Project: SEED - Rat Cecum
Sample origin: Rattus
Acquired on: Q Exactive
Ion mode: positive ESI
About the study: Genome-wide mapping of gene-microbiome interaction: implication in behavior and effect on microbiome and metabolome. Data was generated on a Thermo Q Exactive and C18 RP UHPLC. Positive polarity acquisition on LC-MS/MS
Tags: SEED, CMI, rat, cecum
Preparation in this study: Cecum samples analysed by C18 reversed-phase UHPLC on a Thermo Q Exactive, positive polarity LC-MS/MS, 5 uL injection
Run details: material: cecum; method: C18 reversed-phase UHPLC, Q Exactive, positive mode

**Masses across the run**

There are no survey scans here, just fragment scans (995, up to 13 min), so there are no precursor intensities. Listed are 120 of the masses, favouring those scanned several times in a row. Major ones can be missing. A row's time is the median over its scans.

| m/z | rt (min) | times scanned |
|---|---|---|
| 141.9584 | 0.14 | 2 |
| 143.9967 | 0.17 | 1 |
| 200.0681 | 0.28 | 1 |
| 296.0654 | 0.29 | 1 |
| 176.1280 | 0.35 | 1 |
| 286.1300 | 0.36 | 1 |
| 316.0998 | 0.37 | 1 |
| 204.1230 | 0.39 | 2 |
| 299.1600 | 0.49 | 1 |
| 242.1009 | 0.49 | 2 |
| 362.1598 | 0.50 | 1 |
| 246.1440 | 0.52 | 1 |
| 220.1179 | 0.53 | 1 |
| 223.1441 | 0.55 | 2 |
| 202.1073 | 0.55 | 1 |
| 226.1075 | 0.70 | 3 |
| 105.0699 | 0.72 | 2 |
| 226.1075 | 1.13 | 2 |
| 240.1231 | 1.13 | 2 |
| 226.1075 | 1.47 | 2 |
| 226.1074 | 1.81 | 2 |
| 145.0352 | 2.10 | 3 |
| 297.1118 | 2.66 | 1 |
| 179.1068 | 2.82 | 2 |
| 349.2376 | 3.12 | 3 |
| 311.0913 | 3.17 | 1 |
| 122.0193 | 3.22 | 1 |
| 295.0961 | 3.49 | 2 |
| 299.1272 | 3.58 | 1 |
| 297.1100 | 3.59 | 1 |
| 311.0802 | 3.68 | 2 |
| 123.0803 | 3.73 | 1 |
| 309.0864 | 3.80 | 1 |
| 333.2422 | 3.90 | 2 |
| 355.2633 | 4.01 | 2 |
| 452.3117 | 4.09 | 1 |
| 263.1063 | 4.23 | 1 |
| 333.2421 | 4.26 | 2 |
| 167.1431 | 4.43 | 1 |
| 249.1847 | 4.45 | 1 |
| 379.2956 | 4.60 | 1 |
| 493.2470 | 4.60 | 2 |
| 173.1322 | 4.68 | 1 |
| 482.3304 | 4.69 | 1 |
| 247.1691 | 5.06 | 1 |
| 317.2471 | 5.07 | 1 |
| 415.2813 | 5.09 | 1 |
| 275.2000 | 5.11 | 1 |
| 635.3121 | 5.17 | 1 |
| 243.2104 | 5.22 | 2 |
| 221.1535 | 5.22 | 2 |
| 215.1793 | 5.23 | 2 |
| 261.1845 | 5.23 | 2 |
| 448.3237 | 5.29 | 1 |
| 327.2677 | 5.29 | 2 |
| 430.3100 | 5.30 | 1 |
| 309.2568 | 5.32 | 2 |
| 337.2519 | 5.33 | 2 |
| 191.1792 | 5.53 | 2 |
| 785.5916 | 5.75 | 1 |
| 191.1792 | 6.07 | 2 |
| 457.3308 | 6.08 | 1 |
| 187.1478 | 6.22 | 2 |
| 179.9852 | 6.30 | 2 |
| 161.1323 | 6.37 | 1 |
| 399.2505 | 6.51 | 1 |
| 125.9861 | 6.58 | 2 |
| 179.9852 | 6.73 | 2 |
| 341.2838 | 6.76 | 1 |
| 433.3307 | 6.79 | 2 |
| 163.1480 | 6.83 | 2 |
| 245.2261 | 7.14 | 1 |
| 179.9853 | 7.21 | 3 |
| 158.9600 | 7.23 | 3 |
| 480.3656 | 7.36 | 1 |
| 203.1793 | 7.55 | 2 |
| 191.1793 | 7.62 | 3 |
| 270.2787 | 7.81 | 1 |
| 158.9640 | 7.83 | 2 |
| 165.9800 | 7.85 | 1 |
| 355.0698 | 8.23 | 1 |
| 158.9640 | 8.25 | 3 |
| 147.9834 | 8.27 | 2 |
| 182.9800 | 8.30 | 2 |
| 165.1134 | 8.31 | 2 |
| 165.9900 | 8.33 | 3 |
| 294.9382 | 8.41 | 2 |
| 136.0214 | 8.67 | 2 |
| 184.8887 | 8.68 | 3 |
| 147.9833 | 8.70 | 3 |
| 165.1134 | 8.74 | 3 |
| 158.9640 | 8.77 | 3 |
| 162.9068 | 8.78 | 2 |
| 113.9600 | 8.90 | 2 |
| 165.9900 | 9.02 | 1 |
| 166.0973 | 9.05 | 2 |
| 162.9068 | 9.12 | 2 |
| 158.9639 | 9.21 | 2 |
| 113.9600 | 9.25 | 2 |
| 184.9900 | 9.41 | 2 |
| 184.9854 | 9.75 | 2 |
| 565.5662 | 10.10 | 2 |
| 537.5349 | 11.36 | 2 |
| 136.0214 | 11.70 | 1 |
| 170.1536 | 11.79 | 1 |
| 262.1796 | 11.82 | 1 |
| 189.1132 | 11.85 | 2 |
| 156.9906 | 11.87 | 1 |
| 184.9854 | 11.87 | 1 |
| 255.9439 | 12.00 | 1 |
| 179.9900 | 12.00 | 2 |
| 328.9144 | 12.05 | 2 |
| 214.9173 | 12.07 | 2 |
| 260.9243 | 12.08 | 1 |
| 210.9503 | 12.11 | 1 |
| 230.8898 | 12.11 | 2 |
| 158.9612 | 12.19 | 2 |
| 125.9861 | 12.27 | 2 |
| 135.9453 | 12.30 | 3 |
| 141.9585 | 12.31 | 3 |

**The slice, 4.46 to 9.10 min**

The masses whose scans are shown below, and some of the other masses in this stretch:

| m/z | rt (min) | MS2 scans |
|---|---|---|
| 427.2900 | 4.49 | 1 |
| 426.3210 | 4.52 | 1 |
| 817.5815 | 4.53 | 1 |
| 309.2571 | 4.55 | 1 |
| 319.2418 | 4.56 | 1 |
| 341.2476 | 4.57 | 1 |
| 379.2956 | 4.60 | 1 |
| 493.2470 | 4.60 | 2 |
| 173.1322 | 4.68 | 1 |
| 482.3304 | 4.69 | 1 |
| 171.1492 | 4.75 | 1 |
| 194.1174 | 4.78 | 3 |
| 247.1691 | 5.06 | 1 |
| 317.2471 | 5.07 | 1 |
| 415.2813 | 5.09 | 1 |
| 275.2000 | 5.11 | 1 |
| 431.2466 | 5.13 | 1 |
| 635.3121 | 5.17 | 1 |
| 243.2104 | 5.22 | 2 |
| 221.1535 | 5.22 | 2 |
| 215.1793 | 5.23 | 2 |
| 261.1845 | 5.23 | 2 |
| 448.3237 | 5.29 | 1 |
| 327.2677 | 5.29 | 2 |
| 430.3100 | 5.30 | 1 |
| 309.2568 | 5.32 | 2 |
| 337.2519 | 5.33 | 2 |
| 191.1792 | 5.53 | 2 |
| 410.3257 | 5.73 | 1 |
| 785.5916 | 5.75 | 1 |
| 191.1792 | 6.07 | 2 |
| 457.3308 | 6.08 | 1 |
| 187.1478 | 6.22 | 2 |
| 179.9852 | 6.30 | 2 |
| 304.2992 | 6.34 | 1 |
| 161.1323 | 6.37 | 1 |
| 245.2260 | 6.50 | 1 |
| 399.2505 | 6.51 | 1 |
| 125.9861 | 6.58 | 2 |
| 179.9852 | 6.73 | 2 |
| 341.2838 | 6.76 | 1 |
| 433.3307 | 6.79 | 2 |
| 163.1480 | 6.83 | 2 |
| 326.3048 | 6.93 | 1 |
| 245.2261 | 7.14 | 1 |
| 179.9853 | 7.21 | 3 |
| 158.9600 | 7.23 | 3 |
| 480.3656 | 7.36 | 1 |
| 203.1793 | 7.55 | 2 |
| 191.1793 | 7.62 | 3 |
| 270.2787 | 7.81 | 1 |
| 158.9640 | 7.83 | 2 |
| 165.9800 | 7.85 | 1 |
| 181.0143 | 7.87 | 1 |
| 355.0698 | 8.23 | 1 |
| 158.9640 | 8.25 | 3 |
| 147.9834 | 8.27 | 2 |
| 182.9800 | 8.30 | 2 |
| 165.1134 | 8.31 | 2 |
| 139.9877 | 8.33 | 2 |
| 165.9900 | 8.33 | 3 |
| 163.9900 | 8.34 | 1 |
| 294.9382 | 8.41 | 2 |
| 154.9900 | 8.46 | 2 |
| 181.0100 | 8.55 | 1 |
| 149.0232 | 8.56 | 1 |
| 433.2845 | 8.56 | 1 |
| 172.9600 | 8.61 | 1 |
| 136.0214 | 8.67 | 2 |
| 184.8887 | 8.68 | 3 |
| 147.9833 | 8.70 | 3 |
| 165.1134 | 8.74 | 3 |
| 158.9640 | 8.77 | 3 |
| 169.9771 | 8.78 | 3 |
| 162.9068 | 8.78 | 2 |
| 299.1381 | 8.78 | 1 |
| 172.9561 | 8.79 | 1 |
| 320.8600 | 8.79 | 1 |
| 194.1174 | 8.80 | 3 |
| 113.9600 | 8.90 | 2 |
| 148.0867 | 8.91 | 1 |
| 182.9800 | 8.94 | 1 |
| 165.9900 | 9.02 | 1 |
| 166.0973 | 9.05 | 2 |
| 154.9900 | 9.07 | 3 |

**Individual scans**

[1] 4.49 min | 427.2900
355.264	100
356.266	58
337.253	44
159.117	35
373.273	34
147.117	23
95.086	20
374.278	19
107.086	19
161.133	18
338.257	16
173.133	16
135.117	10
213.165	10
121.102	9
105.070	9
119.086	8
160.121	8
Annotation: Small ions: 173.133 C13H17+, 161.133 C12H17+, 159.117 C12H15+, 147.117 C11H15+, 135.117 C10H15+, 121.102 C9H13+, 119.086 C9H11+, 107.086 C8H11+, 105.070 C8H9+, 95.086 C7H11+.

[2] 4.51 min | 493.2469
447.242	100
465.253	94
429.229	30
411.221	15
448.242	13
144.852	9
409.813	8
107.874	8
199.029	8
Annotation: Precursor loses CO to 465.253, CH2O2 to 447.242. Ranked ion formulas (unconfirmed): C32H33N2O3+, score 0.29.

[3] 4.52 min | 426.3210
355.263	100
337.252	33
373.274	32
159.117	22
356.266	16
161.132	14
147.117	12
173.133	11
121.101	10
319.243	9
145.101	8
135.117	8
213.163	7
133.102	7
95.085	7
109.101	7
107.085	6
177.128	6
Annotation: [M+NH4]+ of C24H40O5, probably Muricholic acid, CC(CCC(=O)O)C1CCC2C3C(O)C(O)C4CC(O)CCC4(C)C3CCC12C. Confidence 0.73. Likely class: Steroids and steroid derivatives.
Peaks:
- 95.085 C7H11+
- 107.085 C8H11+
- 109.101 C8H13+
- 121.101 C9H13+
- 133.102 C10H13+
- 135.117 C10H15+
- 145.101 C11H13+
- 147.117 C11H15+
- 159.117 C12H15+
- 161.132 C12H17+
- 173.133 C13H17+
- 177.128 C12H17O+
- 213.163 C16H21+
- 337.252 C24H33O+
- 355.263 C24H35O2+
- 373.274 C24H37O3+
Structure candidates for C24H40O5 [M+NH4]+, most likely first:
- Muricholic acid, CC(CCC(=O)O)C1CCC2C3C(O)C(O)C4CC(O)CCC4(C)C3CCC12C (0.73)
- CC(CCC(=O)O)C1CCC2C3C(O)CC4CC(O)CCC4(C)C3C(O)CC12C (0.05)
- other (0.22)

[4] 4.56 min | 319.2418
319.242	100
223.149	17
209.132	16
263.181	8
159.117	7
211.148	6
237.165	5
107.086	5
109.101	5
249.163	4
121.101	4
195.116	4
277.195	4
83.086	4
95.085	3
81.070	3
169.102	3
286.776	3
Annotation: Ion formula probably C24H31+. A better scan would help confirm this. Confidence 0.73.
Peaks:
- 81.070 C6H9+
- 83.086 C6H11+
- 95.085 C7H11+
- 107.086 C8H11+
- 109.101 C8H13+
- 121.101 C9H13+
- 159.117 C12H15+
- 169.102 C13H13+
- 195.116 C15H15+
- 209.132 C16H17+
- 211.148 C16H19+
- 223.149 C17H19+
- 237.165 C18H21+
- 249.163 C19H21+
- 277.195 C21H25+
- 319.242 precursor

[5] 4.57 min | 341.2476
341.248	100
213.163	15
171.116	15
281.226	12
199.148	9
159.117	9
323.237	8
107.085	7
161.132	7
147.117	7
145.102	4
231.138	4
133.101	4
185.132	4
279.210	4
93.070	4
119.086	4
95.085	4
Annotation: Ion C23H33O2+, likely [M+H-2H2O]+ of C23H36O4; structure open. Confidence 0.84.
Peaks:
- 93.070 C7H9+
- 95.085 C7H11+
- 107.085 C8H11+
- 119.086 C9H11+
- 133.101 C10H13+
- 145.102 C11H13+
- 147.117 C11H15+
- 159.117 C12H15+
- 161.132 C12H17+
- 171.116 C13H15+
- 185.132 C14H17+
- 199.148 C15H19+
- 213.163 C16H21+
- 231.138 C15H19O2+
- 279.210 C21H27+
- 281.226 C21H29+
- 323.237 C23H31O+
- 341.248 precursor
Structure candidates for C23H36O4 [M+H-2H2O]+, most likely first:
- CC(CC(=O)O)C1CCC2C3C=CC4CC(O)CCC4(C)C3CC(O)C12C (0.08)
- CC(CC(=O)O)C1C=CC2C3C(O)CC4CC(O)CCC4(C)C3CCC12C (in silico) (0.03)
- other (0.89)

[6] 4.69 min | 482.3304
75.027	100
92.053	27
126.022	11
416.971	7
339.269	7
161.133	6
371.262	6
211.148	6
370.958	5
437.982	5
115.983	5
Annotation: [M+H]+ of C27H47NO4S; a weak lead is CSCCNC(=O)CCC(C)C1CCC2C3C(O)C(O)C4CC(O)CCC4(C)C3CCC12C or something close to it. Confidence 0.51. Likely class: Steroids and steroid derivatives.
Peaks:
- 75.027 C3H7S+
- 92.053 C3H10NS+
- 126.022 C2H8NO3S+
- 161.133 C12H17+
- 211.148 C16H19+
- 339.269 C24H35O+
- 371.262 C21H39O3S+
Structure candidates for C27H47NO4S [M+H]+, most likely first:
- CSCCNC(=O)CCC(C)C1CCC2C3C(O)C(O)C4CC(O)CCC4(C)C3CCC12C (0.36)
- CSCCNC(=O)CCC(C)C1CCC2C3C(O)CC4CC(O)CCC4(C)C3CC(O)C12C (0.23)
- CSCCNC1CCC2(C)C(C1)CC(O)C1C2CC(O)C2(C)C(C(C)CCC(=O)O)CCC12 (0.04)
- other (0.37)

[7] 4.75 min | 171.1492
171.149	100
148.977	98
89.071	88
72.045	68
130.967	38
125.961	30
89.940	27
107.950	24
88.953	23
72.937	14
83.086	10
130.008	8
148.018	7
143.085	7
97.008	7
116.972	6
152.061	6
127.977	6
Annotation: Ion formula probably C9H19N2O+.

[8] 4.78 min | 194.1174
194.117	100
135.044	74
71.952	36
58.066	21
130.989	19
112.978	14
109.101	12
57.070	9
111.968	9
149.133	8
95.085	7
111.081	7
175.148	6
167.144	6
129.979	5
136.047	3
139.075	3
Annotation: Ion C11H16NO2+, likely [M]+ of C11H16NO2; structure open. Confidence 0.78.
Peaks:
- 57.070 C4H9+
- 58.066 C3H8N+
- 95.085 C7H11+
- 109.101 C8H13+
- 111.081 C7H11O+
- 135.044 C8H7O2+
- 139.075 C8H11O2+
- 194.117 precursor
Structure candidates for C11H16NO2 [M]+, most likely first:
- (4-carboxyphenyl)methyl-trimethylazanium, C[N+](C)(C)Cc1ccc(C(=O)O)cc1 (0.48)
- (3-carboxyphenyl)methyl-trimethylazanium, C[N+](C)(C)Cc1cccc(C(=O)O)c1 (0.03)
- other (0.49)

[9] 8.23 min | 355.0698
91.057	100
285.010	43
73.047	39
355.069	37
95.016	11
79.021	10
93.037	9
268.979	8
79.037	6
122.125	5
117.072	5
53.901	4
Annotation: Likely siloxane background ion. Confidence 0.95.

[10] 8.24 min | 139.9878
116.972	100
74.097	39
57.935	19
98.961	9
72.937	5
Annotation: Likely inorganic or metal-containing ion. Confidence 0.80.

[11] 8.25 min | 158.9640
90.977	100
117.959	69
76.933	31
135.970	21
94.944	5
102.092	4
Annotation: Likely salt cluster ion. Confidence 0.80.

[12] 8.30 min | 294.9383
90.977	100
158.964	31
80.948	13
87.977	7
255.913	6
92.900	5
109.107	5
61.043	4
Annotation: Likely salt cluster ion. Confidence 0.80.

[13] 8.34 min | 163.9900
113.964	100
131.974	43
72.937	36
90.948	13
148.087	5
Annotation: Likely inorganic or metal-containing ion. Confidence 0.80.

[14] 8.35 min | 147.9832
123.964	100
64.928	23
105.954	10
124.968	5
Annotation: Likely inorganic or metal-containing ion. Confidence 0.80.

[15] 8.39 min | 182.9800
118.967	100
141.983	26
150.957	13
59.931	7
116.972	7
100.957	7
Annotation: Likely inorganic or metal-containing ion. Confidence 0.80.

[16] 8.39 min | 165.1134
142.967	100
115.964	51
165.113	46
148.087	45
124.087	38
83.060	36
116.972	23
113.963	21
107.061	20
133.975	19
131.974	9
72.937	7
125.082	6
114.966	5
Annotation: Ion formula probably C8H13N4+. Some main peaks are unassigned, so the spectrum may be mixed.

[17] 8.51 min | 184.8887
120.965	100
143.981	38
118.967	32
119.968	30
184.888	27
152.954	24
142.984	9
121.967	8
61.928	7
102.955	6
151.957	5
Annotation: Likely inorganic or metal-containing ion. Confidence 0.80.

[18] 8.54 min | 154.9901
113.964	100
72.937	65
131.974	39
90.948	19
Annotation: Likely inorganic or metal-containing ion. Confidence 0.80.

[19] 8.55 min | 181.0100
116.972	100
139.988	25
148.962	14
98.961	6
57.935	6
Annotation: Likely inorganic or metal-containing ion. Confidence 0.80.

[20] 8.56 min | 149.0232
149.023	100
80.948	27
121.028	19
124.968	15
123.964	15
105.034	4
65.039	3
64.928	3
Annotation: The ion is C8H5O3+.

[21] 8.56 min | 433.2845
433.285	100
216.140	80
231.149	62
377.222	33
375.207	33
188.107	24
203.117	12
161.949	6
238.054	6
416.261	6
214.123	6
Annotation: The ion is C28H37N2O2+. Confidence 0.99. Likely class: Quinolines and derivatives.
Peaks:
- 188.107 C12H14NO+
- 203.117 C12H15N2O+
- 214.123 C14H16NO+
- 231.149 C14H19N2O+
- 375.207 C24H27N2O2+
- 377.222 C24H29N2O2+
- 433.285 precursor

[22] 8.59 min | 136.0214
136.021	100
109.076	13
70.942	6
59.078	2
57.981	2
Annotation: Ion formula probably C7H6NS+.

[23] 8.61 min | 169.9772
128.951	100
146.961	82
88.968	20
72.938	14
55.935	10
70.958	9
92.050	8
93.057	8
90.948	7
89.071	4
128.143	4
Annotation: Likely inorganic or metal-containing ion. Confidence 0.80.

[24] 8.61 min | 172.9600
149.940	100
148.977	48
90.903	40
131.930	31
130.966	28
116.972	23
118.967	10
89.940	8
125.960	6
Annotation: Likely inorganic or metal-containing ion. Confidence 0.80.

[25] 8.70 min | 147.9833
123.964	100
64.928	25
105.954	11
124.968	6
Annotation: Likely inorganic or metal-containing ion. Confidence 0.80.

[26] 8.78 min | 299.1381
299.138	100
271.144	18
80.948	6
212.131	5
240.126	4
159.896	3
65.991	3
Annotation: Ion formula probably C17H19N2O3+. A better scan would help confirm this. Confidence 0.70.
Peaks:
- 212.131 C14H16N2+•
- 240.126 C15H16N2O+•
- 271.144 C16H19N2O2+
- 299.138 precursor
Structure candidates for C17H18N2O3 [M+H]+, most likely first:
- CC#Cc1ccc(C2C(=O)N3CCCCN3C2=O)c(OC)c1 (0.07)
- methyl 1-(8-formylquinolin-5-yl)piperidine-2-carboxylate, COC(=O)C1CCCCN1c1ccc(C=O)c2ncccc12 (0.03)
- other (0.90)

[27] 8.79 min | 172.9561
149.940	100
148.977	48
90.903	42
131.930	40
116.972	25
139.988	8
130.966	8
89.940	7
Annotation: Likely inorganic or metal-containing ion. Confidence 0.80.

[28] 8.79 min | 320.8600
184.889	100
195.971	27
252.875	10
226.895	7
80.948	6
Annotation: Likely inorganic or metal-containing ion. Confidence 0.65.

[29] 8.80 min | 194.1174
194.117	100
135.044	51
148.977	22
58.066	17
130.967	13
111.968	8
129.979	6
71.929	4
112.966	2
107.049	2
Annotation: Ion C11H16NO2+, likely [M]+ of C11H16NO2; structure open. Confidence 0.73.
Peaks:
- 58.066 C3H8N+
- 107.049 C7H7O+
- 135.044 C8H7O2+
- 194.117 precursor
Structure candidates for C11H16NO2 [M]+, most likely first:
- (4-carboxyphenyl)methyl-trimethylazanium, C[N+](C)(C)Cc1ccc(C(=O)O)cc1 (0.53)
- other (0.47)

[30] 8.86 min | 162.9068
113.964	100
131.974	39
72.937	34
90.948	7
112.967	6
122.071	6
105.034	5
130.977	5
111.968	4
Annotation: Likely inorganic or metal-containing ion. Confidence 0.80.

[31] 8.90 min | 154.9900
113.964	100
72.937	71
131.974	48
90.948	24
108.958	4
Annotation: Likely inorganic or metal-containing ion. Confidence 0.80.

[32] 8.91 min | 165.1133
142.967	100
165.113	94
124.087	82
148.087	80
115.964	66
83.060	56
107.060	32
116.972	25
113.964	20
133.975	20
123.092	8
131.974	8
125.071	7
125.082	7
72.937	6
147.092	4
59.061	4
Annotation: Ion formula probably C8H13N4+. Confidence 0.80.
Peaks:
- 59.061 C2H7N2+
- 83.060 C4H7N2+
- 107.060 C6H7N2+
- 123.092 C7H11N2+
- 124.087 C6H10N3+
- 125.082 C5H9N4+
- 148.087 C8H10N3+
- 165.113 precursor

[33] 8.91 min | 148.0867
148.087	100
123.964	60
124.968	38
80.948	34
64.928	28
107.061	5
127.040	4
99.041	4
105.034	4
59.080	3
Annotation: Ion formula probably C8H10N3+. Some main peaks are unassigned, so the spectrum may be mixed.

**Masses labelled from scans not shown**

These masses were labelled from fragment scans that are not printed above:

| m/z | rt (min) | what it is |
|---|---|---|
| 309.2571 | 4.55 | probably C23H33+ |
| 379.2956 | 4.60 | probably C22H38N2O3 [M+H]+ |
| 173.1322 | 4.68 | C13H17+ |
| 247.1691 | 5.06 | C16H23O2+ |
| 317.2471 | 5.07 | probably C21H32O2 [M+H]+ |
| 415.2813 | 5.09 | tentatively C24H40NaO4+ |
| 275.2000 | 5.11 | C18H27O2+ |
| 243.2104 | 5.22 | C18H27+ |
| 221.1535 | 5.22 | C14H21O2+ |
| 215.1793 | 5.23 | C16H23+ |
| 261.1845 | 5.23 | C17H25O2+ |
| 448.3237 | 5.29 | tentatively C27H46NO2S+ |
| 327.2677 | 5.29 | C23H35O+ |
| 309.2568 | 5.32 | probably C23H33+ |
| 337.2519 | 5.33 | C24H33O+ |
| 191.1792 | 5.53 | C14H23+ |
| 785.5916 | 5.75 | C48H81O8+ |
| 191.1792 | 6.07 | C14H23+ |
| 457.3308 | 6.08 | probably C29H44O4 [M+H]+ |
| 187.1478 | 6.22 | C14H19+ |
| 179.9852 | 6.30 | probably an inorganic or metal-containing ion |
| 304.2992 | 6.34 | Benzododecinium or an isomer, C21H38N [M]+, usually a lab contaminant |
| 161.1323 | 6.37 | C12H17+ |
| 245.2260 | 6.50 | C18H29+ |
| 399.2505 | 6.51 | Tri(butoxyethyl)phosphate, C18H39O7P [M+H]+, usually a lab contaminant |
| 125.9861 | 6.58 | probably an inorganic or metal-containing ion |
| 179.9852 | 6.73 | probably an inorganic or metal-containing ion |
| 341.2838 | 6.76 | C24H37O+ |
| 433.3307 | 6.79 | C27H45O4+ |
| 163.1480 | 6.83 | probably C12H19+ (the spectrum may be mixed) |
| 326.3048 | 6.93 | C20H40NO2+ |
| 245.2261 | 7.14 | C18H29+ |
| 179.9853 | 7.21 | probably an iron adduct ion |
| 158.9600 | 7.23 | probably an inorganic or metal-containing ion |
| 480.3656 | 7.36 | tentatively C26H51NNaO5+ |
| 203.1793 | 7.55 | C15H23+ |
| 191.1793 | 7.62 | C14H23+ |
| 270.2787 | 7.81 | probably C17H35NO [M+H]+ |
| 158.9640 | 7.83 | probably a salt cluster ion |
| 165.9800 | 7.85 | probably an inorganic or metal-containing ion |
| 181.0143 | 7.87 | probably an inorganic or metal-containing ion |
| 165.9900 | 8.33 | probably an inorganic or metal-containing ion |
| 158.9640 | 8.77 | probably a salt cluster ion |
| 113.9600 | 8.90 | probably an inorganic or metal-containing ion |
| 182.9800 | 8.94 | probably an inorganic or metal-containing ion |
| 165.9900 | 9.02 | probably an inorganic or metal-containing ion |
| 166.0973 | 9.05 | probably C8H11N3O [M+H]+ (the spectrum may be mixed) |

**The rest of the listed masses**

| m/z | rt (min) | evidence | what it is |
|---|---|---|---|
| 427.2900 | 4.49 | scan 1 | no label |
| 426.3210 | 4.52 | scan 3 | likely Muricholic acid, C24H40O5 [M+NH4]+ |
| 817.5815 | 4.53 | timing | probably [2M+H]+ of the molecule that gives 426.3210 (likely Muricholic acid) |
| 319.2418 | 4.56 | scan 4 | tentatively C24H31+ |
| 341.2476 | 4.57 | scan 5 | probably C23H36O4 [M+H-2H2O]+ |
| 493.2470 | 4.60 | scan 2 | no label |
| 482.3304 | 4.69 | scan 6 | tentatively CSCCNC(=O)CCC(C)C1CCC2C3C(O)C(O)C4CC(O)CCC4(C)C3CCC12C or an isomer, C27H47NO4S [M+H]+ |
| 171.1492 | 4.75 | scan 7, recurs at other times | tentatively C9H19N2O+ (perhaps background, or a peak's tail) |
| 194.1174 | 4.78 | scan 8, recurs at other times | probably C11H16NO2 [M]+ (perhaps background, or a peak's tail) |
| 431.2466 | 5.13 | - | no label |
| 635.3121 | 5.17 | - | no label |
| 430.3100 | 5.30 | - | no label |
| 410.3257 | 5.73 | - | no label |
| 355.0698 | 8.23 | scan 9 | probably a siloxane background ion |
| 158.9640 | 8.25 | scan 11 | probably a salt cluster ion |
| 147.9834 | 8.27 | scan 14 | probably an inorganic or metal-containing ion |
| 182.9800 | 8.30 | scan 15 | probably an inorganic or metal-containing ion |
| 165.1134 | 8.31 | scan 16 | tentatively C8H13N4+ (the spectrum may be mixed) |
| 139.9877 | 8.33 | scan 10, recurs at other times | probably an inorganic or metal-containing ion (perhaps background, or a peak's tail) |
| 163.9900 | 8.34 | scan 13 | probably an inorganic or metal-containing ion |
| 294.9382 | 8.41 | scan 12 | probably a salt cluster ion |
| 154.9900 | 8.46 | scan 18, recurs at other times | probably an inorganic or metal-containing ion (perhaps background, or a peak's tail) |
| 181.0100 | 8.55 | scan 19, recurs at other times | probably an inorganic or metal-containing ion (perhaps background, or a peak's tail) |
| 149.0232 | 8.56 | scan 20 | probably C8H5O3+ |
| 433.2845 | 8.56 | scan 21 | C28H37N2O2+ |
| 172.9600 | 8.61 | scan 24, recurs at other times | probably an inorganic or metal-containing ion (perhaps background, or a peak's tail) |
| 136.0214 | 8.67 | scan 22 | tentatively C7H6NS+ |
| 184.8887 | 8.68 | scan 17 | probably an inorganic or metal-containing ion |
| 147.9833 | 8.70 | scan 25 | probably an inorganic or metal-containing ion |
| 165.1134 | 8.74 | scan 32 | tentatively C8H13N4+ |
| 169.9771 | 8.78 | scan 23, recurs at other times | probably an inorganic or metal-containing ion (perhaps background, or a peak's tail) |
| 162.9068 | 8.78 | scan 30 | probably an inorganic or metal-containing ion |
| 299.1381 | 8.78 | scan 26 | tentatively C17H19N2O3+ |
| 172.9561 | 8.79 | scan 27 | probably an inorganic or metal-containing ion |
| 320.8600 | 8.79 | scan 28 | probably an inorganic or metal-containing ion |
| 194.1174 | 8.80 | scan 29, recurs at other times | probably C11H16NO2 [M]+ (perhaps background, or a peak's tail) |
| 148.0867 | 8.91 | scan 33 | tentatively C8H10N3+ (the spectrum may be mixed) |
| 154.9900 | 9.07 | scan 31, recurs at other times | probably an inorganic or metal-containing ion (perhaps background, or a peak's tail) |

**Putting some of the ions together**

- At 4.52 min, 2 masses probably come from one molecule, likely Muricholic acid (C24H40O5): 426.3210 [M+NH4]+ and 817.5815 [2M+H]+.